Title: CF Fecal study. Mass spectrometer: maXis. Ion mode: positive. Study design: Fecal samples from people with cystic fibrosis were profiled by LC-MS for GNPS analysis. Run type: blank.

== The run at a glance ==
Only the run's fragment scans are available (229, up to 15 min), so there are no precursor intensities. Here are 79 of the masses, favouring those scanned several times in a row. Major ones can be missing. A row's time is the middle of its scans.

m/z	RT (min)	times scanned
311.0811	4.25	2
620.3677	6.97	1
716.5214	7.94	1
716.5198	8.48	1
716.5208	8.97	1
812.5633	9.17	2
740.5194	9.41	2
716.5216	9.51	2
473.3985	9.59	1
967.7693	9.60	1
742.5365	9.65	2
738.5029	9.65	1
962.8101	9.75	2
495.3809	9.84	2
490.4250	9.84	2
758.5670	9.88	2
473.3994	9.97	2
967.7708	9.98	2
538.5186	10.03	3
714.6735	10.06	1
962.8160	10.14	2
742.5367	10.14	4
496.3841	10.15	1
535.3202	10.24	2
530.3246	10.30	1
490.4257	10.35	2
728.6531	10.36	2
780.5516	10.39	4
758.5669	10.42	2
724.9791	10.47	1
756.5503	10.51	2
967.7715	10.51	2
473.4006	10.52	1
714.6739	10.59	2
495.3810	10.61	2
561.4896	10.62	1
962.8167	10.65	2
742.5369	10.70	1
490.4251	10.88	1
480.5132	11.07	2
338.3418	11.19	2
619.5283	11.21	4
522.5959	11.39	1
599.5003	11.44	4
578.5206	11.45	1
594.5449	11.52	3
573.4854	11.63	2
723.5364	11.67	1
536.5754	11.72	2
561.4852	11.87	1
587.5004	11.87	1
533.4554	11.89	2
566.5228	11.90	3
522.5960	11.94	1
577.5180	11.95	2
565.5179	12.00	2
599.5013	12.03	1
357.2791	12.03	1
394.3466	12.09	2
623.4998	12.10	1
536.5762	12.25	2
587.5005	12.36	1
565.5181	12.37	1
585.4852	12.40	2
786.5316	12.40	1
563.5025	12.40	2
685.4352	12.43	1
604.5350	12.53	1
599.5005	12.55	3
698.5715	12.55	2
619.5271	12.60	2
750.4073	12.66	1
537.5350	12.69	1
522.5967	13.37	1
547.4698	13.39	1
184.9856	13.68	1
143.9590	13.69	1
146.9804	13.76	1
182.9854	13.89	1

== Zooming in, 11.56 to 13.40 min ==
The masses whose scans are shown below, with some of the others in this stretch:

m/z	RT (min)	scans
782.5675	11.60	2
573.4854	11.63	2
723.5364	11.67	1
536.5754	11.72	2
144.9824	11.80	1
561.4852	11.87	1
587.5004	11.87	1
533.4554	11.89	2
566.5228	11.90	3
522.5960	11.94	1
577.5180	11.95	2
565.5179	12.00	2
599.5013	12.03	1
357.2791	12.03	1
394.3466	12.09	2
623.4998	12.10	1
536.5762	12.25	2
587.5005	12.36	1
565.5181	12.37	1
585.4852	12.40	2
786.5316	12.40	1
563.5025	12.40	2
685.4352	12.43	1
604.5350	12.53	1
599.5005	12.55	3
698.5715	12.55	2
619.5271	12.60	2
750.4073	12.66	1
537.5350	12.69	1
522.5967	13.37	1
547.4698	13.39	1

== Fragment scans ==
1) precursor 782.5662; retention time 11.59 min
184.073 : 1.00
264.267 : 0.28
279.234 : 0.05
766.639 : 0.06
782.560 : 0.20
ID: C44H81NO8P+; most likely C44H80NO8P as [M+H]+. No structure assigned.
Annotated peaks: 184.073 C5H15NO4P+; 264.267 C18H34N+; 782.560 precursor

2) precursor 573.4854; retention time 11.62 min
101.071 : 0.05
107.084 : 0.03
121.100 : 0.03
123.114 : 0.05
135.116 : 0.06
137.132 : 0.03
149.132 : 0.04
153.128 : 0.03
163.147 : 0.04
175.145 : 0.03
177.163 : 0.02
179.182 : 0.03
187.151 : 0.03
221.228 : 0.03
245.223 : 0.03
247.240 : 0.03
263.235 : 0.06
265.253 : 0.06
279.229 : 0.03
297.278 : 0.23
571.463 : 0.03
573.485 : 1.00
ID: Formula candidates: C32H65N2O6+, score 0.14. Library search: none.

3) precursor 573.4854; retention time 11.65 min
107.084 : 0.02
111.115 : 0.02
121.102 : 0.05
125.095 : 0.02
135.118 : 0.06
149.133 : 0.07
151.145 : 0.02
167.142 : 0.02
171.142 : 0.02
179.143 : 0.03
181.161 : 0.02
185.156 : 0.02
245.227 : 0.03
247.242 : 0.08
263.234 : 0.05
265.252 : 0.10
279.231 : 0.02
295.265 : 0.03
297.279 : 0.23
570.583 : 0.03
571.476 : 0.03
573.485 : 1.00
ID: No formula scored well. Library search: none.

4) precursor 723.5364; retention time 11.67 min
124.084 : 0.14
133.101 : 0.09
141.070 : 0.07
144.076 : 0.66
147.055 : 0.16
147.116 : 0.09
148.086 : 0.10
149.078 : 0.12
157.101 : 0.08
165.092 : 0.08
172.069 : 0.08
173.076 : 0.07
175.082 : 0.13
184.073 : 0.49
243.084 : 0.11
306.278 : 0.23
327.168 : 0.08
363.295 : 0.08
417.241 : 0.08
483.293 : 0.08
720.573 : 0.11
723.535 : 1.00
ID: No formula scored well. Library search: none.

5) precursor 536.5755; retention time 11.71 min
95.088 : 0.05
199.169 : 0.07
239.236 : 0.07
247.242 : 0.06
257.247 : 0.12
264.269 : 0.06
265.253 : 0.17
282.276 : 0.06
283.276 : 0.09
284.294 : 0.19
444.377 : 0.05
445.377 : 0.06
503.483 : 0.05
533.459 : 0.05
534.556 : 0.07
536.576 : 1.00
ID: Best ion formula, uncertain: C36H74NO+. A better scan would help confirm this.

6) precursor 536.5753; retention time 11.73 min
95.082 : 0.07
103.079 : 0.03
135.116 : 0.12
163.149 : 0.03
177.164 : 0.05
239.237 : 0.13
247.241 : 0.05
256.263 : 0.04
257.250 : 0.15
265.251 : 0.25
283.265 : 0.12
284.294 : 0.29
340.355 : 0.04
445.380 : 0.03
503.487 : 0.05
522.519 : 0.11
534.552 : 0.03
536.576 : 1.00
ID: Best ion formula, uncertain: C36H74NO+. A better scan would help confirm this.
Chance of each structure for C36H73NO [M+H]+: N-octadecyloctadecanamide, CCCCCCCCCCCCCCCCCCNC(=O)CCCCCCCCCCCCCCCCC 0.28; 16-methyl-N-(16-methylheptadecyl)heptadecanamide, CC(C)CCCCCCCCCCCCCCCNC(=O)CCCCCCCCCCCCCCC(C)C 0.05; 3-methyl-2-tetradecylhenicosanamide, CCCCCCCCCCCCCCCCCCC(C)C(CCCCCCCCCCCCCC)C(N)=O 0.03; something else 0.64
Annotated peaks: 135.116 C10H15+; 177.164 C13H21+; 239.237 C16H31O+; 247.241 C18H31+; 256.263 C16H34NO+; 265.251 C18H33O+; 284.294 C18H38NO+; 340.355 C22H46NO+; 536.576 precursor

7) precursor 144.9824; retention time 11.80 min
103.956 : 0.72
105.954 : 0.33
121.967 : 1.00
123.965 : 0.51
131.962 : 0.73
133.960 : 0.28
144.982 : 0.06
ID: Reads as inorganic or metal-containing ion.

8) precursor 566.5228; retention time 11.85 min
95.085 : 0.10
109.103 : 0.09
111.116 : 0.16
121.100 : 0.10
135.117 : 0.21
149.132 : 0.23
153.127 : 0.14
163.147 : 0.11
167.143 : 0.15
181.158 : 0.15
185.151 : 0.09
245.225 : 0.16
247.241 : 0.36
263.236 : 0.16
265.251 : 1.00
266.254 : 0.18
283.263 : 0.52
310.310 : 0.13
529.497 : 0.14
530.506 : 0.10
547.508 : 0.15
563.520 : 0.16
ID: No formula scored well. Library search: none.

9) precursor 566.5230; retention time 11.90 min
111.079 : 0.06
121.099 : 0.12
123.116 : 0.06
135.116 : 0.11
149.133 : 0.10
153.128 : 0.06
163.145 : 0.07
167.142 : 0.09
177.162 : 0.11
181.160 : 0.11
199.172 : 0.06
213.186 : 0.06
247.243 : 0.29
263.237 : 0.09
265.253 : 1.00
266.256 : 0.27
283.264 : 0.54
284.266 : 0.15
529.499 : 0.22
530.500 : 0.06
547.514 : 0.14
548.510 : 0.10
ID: Best ion formula, uncertain: C36H69O4+. What was isolated is the M+1 isotope of that ion.

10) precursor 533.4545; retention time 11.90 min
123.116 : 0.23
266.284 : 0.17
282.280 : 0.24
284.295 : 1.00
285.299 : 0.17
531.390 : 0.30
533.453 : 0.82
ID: Best ion formula, uncertain: C32H62NaO4+. This ion alone may not settle the call. Much of the strong signal is not assigned to this ion.

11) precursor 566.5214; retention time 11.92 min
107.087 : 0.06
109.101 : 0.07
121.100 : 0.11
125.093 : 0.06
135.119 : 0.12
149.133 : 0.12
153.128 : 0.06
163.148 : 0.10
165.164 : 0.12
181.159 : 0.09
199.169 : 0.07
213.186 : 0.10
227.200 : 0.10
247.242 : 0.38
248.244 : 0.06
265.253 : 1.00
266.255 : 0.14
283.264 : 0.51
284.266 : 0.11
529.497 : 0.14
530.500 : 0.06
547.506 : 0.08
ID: Best ion formula, uncertain: C36H69O4+. What was isolated is the M+1 isotope of that ion.

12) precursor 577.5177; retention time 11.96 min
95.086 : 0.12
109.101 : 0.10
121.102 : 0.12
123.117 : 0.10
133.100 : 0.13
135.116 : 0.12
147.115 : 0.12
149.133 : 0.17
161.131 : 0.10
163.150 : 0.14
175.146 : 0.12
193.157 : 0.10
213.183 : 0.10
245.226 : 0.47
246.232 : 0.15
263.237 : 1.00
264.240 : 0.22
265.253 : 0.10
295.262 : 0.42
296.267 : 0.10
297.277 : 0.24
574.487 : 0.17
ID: The ion is C37H69O4+. Likely class: Fatty Acyls.
Annotated peaks: 95.086 C7H11+; 109.101 C8H13+; 123.117 C9H15+; 135.116 C10H15+; 149.133 C11H17+; 193.157 C13H21O+; 213.183 C13H25O2+; 245.226 C18H29+; 263.237 C18H31O+; 265.253 C18H33O+; 295.262 C19H35O2+; 297.277 C19H37O2+

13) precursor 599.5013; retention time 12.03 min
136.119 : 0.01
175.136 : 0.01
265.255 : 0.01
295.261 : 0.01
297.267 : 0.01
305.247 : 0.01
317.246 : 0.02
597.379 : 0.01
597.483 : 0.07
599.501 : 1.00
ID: C37H68NaO4+; most likely C37H68O4 as [M+Na]+. No structure assigned.

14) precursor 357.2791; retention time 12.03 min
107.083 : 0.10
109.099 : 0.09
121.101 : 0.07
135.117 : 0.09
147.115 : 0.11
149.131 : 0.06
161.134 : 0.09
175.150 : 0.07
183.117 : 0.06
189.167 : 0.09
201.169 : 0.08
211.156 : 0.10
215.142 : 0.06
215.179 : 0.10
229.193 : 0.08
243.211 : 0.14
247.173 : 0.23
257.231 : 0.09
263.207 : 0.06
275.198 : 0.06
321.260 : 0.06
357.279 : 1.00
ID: The ion is C24H37O2+.

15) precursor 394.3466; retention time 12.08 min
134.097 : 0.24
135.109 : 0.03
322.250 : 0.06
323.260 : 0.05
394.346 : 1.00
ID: Tentatively DODPA, CC(C)(C)CC(C)(C)c1ccc(Nc2ccc(C(C)(C)CC(C)(C)C)cc2)cc1 (C28H43N, [M+H]+). Likely class: Benzene and substituted derivatives.
Chance of each structure for C28H43N [M+H]+: DODPA, CC(C)(C)CC(C)(C)c1ccc(Nc2ccc(C(C)(C)CC(C)(C)C)cc2)cc1 0.70; CCCCCC(C)(C)c1ccc(Nc2ccc(C(C)(C)CCCCC)cc2)cc1 0.12; CCC(C)(C)C(C)(C)c1ccc(Nc2ccc(C(C)(C)C(C)(C)CC)cc2)cc1 0.04; something else 0.14
Annotated peaks: 134.097 C9H12N+; 323.260 C23H33N+•; 394.346 precursor

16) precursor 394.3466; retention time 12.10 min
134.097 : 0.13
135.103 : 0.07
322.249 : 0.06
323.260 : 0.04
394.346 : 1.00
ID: Likely DODPA, CC(C)(C)CC(C)(C)c1ccc(Nc2ccc(C(C)(C)CC(C)(C)C)cc2)cc1 (C28H43N, [M+H]+). Likely class: Benzene and substituted derivatives.
Chance of each structure for C28H43N [M+H]+: DODPA, CC(C)(C)CC(C)(C)c1ccc(Nc2ccc(C(C)(C)CC(C)(C)C)cc2)cc1 0.71; CCCCCC(C)(C)c1ccc(Nc2ccc(C(C)(C)CCCCC)cc2)cc1 0.12; CCC(C)(C)C(C)(C)c1ccc(Nc2ccc(C(C)(C)C(C)(C)CC)cc2)cc1 0.04; something else 0.13
Annotated peaks: 134.097 C9H12N+; 323.260 C23H33N+•; 394.346 precursor

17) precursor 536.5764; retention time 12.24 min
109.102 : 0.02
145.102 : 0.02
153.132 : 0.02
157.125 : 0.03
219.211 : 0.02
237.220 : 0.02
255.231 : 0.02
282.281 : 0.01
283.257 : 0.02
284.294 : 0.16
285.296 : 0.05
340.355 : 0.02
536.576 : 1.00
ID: [M+H]+ of C36H73NO; a weak lead is N-octadecyloctadecanamide, CCCCCCCCCCCCCCCCCCNC(=O)CCCCCCCCCCCCCCCCC or something close to it. A better scan would help confirm this.
Annotated peaks: 109.102 C8H13+; 219.211 C16H27+; 237.220 C16H29O+; 284.294 C18H38NO+; 536.576 precursor

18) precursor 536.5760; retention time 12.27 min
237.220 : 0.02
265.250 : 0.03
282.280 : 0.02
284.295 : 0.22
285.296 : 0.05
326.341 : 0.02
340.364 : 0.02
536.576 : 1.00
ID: [M+H]+ of C36H73NO; a weak lead is N-octadecyloctadecanamide, CCCCCCCCCCCCCCCCCCNC(=O)CCCCCCCCCCCCCCCCC or something close to it.
Annotated peaks: 237.220 C16H29O+; 282.280 C18H36NO+; 284.295 C18H38NO+; 326.341 C21H44NO+; 536.576 precursor

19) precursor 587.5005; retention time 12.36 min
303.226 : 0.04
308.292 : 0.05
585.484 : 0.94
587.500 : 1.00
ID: Best ion formula, uncertain: C36H68NaO4+. A better scan would help confirm this.

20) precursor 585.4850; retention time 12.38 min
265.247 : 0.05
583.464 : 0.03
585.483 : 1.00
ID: The ion is C36H66NaO4+. This ion alone may not settle the call.

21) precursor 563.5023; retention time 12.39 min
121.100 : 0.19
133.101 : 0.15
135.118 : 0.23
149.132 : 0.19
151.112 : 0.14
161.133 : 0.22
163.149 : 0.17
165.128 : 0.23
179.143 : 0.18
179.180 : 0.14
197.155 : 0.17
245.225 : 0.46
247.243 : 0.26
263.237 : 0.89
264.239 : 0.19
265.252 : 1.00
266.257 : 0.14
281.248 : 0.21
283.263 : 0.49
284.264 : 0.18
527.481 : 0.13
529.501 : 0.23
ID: The ion is C36H67O4+. Likely class: Fatty Acyls.
Annotated peaks: 133.101 C10H13+; 149.132 C11H17+; 151.112 C10H15O+; 161.133 C12H17+; 163.149 C12H19+; 165.128 C11H17O+; 179.143 C12H19O+; 179.180 C13H23+; 245.225 C18H29+; 247.243 C18H31+; 263.237 C18H31O+; 265.252 C18H33O+; 281.248 C18H33O2+; 283.263 C18H35O2+; 527.481 C36H63O2+ (loss of 2 H2O)

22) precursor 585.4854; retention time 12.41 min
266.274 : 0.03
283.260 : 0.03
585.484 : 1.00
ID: The ion is C36H66NaO4+. This ion alone may not settle the call.

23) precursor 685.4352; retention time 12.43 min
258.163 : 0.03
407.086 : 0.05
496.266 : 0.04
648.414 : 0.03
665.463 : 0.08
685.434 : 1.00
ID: Best ion formula, uncertain: C42H63NaO4P+. This ion alone may not settle the call.

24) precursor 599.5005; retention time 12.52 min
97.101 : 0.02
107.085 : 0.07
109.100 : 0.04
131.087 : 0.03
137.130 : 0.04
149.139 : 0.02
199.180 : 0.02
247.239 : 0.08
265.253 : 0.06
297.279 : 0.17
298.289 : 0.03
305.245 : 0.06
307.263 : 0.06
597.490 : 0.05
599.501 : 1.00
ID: Best ion formula, uncertain: C39H67O4+. A better scan would help confirm this.
Annotated peaks: 97.101 C7H13+; 107.085 C8H11+; 265.253 C18H33O+; 297.279 C19H37O2+; 307.263 C20H35O2+; 599.501 precursor

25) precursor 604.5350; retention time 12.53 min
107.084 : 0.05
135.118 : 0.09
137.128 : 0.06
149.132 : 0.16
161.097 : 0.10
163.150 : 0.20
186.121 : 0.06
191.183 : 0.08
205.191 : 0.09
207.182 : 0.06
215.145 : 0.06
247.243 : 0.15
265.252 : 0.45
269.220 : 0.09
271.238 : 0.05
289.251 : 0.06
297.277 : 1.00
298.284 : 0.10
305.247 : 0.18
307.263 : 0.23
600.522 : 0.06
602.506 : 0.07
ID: No formula scored well. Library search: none.

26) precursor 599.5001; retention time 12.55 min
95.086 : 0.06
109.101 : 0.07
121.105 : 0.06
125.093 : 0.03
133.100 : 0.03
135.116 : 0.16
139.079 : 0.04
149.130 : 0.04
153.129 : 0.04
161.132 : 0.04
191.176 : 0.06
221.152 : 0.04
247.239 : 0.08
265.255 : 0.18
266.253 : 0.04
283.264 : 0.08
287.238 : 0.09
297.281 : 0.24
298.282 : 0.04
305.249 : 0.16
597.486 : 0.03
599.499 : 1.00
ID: C37H68NaO4+; most likely C37H68O4 as [M+Na]+. No structure assigned. A better scan would help confirm this.
Chance of each structure for C37H68O4 [M+Na]+: CCCCCC=CCC=CCCCCCCCC(=O)OC(C)COC(=O)CCCCCCCCCCCCCCC 0.11; [(Z)-octadec-9-enoyl]oxymethyl (Z)-octadec-9-enoate, CCCCCCCCC=CCCCCCCCC(=O)OCOC(=O)CCCCCCCC=CCCCCCCCC 0.03; 3-hexadecanoyloxypropyl (9Z,12Z)-octadeca-9,12-dienoate, CCCCCC=CCC=CCCCCCCCC(=O)OCCCOC(=O)CCCCCCCCCCCCCCC 0.03; something else 0.83
Annotated peaks: 95.086 C7H11+; 109.101 C8H13+; 125.093 C6H14NaO+; 133.100 C10H13+; 135.116 C10H15+; 161.132 C12H17+; 221.152 C12H22NaO2+; 283.264 C18H35O2+; 287.238 C20H31O+; 305.249 C20H33O2+; 599.499 precursor

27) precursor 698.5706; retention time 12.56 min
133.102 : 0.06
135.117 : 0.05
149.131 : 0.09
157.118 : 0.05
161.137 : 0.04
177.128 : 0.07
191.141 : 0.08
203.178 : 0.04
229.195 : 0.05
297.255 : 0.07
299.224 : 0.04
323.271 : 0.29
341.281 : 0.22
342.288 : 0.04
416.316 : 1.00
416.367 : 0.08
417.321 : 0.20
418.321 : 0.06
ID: [M+H]+ of C44H75NO5; a weak lead is CCCCCCCCC=CCCCCCCCC(=O)OC1CCC2(C)C(CCC3C2CCC2(C)C(C(C)CCC(=O)NCC(=O)O)CCC32)C1 or something close to it. Likely class: Steroids and steroid derivatives.
Annotated peaks: 133.102 C10H13+; 135.117 C10H15+; 177.128 C12H17O+; 229.195 C17H25+; 323.271 C24H35+; 416.316 C26H42NO3+

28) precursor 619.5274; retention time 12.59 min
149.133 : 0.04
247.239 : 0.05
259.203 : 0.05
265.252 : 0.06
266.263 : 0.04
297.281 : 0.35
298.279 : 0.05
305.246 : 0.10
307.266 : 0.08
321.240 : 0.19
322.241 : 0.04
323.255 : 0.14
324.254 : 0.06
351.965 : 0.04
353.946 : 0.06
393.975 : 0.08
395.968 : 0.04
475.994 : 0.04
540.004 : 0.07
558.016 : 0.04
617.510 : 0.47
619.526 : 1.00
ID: Best ion formula, uncertain: C39H71O5+. A better scan would help confirm this.

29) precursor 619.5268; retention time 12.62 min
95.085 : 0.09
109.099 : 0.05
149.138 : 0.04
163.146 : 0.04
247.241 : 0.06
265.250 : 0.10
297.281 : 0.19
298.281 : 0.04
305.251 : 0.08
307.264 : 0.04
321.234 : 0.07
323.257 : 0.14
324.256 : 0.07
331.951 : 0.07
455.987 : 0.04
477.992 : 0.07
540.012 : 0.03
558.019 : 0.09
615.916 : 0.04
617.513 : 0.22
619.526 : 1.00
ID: Best ion formula, uncertain: C37H72NaO5+. This ion alone may not settle the call.

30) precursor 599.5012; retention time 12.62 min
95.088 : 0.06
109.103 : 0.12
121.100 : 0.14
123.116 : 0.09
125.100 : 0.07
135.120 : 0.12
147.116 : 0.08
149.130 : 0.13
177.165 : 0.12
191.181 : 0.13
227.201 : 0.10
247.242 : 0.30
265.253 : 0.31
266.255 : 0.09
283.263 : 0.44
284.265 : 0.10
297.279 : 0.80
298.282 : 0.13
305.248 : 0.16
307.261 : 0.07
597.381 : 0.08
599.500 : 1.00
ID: C37H68NaO4+; most likely C37H68O4 as [M+Na]+. No structure assigned. A better scan would help confirm this.
Chance of each structure for C37H68O4 [M+Na]+: CCCCCC=CCC=CCCCCCCCC(=O)OC(C)COC(=O)CCCCCCCCCCCCCCC 0.11; [(Z)-octadec-9-enoyl]oxymethyl (Z)-octadec-9-enoate, CCCCCCCCC=CCCCCCCCC(=O)OCOC(=O)CCCCCCCC=CCCCCCCCC 0.03; 3-hexadecanoyloxypropyl (9Z,12Z)-octadeca-9,12-dienoate, CCCCCC=CCC=CCCCCCCCC(=O)OCCCOC(=O)CCCCCCCCCCCCCCC 0.03; something else 0.83
Annotated peaks: 121.100 C9H13+; 123.116 C9H15+; 147.116 C11H15+; 227.201 C14H27O2+; 247.242 C18H31+; 265.253 C18H33O+; 283.263 C18H35O2+; 297.279 C19H37O2+; 305.248 C20H33O2+; 307.261 C18H36NaO2+; 599.500 precursor

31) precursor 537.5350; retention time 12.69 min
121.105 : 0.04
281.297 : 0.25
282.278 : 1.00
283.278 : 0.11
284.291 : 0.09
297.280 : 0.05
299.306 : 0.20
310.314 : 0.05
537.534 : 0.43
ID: Formula candidates: C34H69N2O2+, score 0.19. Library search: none.

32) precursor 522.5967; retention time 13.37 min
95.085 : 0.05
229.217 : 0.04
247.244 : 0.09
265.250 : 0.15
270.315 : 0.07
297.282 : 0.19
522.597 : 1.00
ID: Best ion formula, uncertain: C36H76N+.

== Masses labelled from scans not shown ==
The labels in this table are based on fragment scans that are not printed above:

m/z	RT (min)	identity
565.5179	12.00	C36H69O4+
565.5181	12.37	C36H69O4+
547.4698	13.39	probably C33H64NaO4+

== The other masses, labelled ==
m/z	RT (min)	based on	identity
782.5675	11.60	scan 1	probably C44H80NO8P [M+H]+
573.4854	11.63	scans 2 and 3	unknown
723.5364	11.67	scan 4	unknown
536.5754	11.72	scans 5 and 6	tentatively C36H74NO+
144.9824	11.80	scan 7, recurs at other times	probably an inorganic or metal-containing ion (perhaps background, or a peak's tail)
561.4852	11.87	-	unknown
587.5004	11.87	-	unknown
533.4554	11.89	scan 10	tentatively C32H62NaO4+ (the spectrum may be mixed)
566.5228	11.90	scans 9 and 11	perhaps an isotope peak of C36H69O4+
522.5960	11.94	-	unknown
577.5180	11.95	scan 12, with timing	probably [M+H]+ of the molecule that gives 599.5013 (C37H68O4)
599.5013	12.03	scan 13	probably C37H68O4 [M+Na]+
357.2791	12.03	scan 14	probably C24H37O2+
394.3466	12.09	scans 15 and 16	likely DODPA, C28H43N [M+H]+, usually a lab contaminant
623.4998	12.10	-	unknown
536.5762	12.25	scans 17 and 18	tentatively N-octadecyloctadecanamide or an isomer, C36H73NO [M+H]+, usually a lab contaminant
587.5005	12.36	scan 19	tentatively C36H68NaO4+
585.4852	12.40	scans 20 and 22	probably C36H66NaO4+
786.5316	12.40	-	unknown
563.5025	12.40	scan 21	C36H67O4+
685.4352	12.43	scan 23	tentatively C42H63NaO4P+
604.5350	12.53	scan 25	unknown
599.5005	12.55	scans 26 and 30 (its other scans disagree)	probably C37H68O4 [M+Na]+
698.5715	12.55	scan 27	tentatively CCCCCCCCC=CCCCCCCCC(=O)OC1CCC2(C)C(CCC3C2CCC2(C)C(C(C)CCC(=O)NCC(=O)O)CCC32)C1 or an isomer, C44H75NO5 [M+H]+
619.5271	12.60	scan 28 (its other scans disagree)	tentatively C39H71O5+
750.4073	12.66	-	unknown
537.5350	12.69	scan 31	unknown
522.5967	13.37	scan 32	tentatively C36H76N+

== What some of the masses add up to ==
- At 12.03 min, 2 masses probably come from one molecule, C37H68O4: 599.5013 [M+Na]+ and 577.5180 [M+H]+.